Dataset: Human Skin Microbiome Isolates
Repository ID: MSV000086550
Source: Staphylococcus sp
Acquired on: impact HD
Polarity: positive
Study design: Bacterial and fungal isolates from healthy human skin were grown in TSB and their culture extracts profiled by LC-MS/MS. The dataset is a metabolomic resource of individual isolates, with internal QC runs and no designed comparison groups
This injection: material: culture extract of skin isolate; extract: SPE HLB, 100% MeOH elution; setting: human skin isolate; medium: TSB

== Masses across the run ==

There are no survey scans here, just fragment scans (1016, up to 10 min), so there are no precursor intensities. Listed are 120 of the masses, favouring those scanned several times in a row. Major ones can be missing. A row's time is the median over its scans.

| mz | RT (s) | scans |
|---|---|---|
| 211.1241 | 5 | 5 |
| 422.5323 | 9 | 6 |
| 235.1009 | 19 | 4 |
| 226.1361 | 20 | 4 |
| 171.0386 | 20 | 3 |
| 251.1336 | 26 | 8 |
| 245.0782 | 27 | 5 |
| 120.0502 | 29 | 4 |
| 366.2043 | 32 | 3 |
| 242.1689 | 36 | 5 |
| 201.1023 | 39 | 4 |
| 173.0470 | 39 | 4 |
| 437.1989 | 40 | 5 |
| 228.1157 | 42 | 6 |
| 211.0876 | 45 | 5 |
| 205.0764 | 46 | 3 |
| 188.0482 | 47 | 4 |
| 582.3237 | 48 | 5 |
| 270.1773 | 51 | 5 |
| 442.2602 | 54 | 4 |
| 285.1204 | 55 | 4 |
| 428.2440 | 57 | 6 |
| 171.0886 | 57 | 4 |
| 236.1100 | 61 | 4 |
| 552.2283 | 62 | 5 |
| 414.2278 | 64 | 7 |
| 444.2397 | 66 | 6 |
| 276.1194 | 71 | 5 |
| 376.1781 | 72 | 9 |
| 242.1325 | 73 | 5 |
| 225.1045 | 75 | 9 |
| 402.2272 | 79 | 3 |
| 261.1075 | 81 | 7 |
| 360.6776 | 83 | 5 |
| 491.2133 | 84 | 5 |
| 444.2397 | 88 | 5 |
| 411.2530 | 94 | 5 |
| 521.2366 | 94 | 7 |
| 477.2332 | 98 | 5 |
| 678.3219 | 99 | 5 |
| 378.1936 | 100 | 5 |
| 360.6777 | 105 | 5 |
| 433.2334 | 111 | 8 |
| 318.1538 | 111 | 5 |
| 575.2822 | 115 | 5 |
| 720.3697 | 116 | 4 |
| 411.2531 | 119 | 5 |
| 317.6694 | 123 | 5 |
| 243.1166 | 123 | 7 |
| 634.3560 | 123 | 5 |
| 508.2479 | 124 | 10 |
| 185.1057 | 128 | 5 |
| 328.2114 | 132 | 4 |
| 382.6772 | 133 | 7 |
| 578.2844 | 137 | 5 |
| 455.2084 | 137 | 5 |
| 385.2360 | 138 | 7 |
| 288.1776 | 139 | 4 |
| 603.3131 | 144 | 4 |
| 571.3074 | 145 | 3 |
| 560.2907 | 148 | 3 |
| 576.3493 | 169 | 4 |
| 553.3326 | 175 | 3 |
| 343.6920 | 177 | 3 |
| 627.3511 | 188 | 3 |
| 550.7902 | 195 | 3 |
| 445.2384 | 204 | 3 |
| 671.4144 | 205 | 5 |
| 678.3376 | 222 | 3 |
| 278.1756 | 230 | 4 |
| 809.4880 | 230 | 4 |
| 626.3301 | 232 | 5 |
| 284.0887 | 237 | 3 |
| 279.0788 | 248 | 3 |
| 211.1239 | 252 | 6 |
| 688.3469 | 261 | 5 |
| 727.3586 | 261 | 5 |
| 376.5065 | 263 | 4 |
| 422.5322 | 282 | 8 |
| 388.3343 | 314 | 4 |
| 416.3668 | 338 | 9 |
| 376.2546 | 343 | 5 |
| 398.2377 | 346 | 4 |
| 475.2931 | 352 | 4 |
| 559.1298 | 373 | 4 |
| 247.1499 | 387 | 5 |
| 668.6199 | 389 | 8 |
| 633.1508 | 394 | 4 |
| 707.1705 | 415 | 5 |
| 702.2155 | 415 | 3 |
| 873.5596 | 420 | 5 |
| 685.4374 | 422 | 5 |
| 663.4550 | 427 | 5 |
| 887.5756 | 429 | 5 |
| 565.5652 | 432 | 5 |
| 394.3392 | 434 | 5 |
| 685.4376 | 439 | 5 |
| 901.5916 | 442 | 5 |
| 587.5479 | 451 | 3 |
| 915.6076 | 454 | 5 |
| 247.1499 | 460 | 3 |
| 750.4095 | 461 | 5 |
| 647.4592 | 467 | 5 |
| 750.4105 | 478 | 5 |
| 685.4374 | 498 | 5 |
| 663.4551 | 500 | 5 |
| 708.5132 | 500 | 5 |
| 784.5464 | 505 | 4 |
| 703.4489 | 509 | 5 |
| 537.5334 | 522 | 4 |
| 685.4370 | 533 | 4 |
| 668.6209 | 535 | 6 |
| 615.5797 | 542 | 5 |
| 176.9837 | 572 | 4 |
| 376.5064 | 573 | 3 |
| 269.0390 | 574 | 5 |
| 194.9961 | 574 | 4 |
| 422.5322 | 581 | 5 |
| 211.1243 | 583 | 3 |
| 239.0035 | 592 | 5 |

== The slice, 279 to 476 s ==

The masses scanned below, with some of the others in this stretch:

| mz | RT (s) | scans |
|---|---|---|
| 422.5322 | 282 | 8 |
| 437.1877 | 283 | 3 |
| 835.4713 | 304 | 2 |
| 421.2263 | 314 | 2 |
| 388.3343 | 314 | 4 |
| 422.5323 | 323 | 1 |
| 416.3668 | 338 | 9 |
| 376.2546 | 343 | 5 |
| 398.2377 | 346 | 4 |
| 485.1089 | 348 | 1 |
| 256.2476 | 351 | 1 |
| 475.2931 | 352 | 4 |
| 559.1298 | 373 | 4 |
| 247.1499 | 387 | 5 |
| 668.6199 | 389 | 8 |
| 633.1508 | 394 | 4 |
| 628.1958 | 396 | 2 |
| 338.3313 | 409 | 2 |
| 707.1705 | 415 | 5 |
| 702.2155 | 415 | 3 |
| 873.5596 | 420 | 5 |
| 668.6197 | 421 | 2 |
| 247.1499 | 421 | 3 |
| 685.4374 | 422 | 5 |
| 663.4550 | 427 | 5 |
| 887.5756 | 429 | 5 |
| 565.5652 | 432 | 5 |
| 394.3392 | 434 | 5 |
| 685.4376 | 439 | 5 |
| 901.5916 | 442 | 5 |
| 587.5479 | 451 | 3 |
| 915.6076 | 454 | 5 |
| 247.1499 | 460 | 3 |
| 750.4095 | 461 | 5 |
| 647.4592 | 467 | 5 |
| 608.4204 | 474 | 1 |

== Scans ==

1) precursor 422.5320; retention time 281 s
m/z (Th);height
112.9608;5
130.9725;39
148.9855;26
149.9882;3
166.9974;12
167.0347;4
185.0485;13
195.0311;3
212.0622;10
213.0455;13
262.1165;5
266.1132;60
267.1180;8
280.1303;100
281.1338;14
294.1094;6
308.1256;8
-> Likely inorganic or metal-containing ion. A better scan would help confirm this.

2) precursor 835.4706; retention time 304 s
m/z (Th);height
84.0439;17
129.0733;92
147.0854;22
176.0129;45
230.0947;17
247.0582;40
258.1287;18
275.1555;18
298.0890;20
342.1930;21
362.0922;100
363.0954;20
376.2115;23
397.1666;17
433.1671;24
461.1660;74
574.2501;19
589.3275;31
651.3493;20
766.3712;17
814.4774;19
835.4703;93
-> By mass alone: 84.0439 C4H6NO+. Commonly read as 84.0439 (glutamate or glutamine fragment), though other structures fit.

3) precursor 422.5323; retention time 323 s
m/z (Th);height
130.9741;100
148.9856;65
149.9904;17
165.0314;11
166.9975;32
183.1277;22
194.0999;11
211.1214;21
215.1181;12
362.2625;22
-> Likely inorganic or metal-containing ion.

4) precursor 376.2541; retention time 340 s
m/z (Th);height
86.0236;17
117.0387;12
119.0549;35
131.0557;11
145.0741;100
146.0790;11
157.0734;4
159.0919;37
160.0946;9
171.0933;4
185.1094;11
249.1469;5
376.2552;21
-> By mass alone: 159.0919 C10H11N2+, 86.0236 C3H4NO2+. Commonly read as 159.0919 (tryptophan immonium), though other structures fit.

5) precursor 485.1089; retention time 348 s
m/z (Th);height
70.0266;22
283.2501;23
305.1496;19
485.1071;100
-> Likely siloxane background ion. A better scan would help confirm this.

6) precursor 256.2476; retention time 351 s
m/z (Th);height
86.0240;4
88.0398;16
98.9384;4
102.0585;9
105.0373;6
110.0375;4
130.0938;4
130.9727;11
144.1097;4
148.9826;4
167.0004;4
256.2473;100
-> No confident match or formula.

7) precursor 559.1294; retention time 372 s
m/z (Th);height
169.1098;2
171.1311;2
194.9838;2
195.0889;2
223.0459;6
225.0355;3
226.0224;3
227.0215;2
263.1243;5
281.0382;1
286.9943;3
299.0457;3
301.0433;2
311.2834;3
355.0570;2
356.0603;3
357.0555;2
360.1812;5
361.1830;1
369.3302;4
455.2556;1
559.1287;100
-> Ion formula probably C26H25ClN6NaO3S+. A better scan would help confirm this.
Ranked candidates for C26H25ClN6O3S [M+Na]+: N#CCCN(C1CCCC1)S(=O)(=O)c1ccc(Nc2ncc3c(n2)-c2ccc(Cl)cc2NC(=O)C3)cc1 8%; [C-]#[N+]CCN(C1CCCC1)S(=O)(=O)c1ccc(Nc2ncc3c(n2)-c2ccc(Cl)cc2NC(=O)C3)cc1 3%; not listed 89%
Peak assignments: 226.0224: C9H5N3NaO3+; 286.9943: C10H5ClN4NaO3+; 360.1812: C21H22N5O+; 559.1287: precursor

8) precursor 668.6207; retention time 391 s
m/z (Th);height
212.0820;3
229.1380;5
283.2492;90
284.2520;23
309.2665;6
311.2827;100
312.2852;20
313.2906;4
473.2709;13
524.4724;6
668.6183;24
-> Ion formula probably C41H82NO5+. A better scan would help confirm this.

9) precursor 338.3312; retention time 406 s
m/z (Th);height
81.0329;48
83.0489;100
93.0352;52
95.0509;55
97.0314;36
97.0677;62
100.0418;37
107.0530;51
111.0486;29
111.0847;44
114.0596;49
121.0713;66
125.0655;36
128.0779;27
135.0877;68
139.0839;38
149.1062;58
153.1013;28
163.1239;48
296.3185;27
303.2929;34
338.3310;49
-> Mass differences fit H2O + NH3 to 303.2929. By mass alone: 83.0489 C5H7O+.

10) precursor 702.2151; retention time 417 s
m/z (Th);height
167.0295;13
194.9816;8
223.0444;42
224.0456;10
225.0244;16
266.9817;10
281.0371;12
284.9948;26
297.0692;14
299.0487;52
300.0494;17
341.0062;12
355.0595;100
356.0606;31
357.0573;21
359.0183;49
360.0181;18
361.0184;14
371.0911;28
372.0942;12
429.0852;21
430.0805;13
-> Formula candidates: C32H36N3O15+, score 0.11.

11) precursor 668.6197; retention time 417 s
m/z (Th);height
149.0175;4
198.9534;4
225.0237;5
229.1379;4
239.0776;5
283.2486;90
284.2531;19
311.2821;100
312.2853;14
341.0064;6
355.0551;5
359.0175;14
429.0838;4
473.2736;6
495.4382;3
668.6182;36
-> Ion formula probably C41H82NO5+. The call may need more than this one scan.

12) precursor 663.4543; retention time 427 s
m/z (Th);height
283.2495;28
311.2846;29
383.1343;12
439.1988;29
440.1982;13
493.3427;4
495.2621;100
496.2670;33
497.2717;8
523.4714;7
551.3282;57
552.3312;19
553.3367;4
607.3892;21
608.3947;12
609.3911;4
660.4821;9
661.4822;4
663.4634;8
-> Ion formula C42H64O4P+; adduct and structure open. A better scan would help confirm this.

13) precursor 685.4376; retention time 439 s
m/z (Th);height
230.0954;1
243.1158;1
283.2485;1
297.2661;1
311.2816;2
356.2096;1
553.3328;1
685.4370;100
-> Ion formula probably C37H67O7P2+. A better scan would help confirm this.

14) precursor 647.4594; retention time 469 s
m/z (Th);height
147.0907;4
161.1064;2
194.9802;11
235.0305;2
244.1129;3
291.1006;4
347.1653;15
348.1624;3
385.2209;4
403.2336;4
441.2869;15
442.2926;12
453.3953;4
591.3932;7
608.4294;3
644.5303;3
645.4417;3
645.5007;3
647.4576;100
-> Ion formula C42H64O3P+; adduct and structure open. A better scan would help confirm this.

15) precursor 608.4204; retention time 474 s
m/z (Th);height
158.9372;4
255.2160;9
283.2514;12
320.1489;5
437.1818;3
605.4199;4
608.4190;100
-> Ion formula probably C31H64NO6P2+. A better scan would help confirm this.

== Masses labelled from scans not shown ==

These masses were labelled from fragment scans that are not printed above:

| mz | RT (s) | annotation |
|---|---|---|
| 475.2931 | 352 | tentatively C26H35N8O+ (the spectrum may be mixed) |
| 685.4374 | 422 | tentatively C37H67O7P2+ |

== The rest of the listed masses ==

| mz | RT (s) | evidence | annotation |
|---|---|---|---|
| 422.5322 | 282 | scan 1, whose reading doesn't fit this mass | not assigned |
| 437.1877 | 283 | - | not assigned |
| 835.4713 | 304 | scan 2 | not assigned |
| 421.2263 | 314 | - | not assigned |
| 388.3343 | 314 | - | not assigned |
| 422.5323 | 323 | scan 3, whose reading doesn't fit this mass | not assigned |
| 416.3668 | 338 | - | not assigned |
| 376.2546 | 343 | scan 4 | not assigned |
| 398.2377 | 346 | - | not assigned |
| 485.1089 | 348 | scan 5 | probably a siloxane background ion |
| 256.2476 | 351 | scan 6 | not assigned |
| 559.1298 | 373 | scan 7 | tentatively C26H25ClN6NaO3S+ |
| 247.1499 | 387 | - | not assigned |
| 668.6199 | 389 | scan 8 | tentatively C41H82NO5+ |
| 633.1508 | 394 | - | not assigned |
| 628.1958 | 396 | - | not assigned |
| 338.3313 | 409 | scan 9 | not assigned |
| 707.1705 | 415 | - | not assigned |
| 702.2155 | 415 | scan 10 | not assigned |
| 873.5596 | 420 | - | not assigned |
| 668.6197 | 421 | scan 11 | tentatively C41H82NO5+ |
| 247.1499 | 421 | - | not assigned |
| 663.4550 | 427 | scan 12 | probably C42H64O4P+ |
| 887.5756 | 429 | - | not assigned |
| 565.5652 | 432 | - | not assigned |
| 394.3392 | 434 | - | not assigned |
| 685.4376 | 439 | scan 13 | tentatively C37H67O7P2+ |
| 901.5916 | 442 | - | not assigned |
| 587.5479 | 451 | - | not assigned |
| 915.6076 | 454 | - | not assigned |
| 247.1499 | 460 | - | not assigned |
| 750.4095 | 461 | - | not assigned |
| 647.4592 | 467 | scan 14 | probably C42H64O3P+ |
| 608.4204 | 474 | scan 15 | tentatively C31H64NO6P2+ |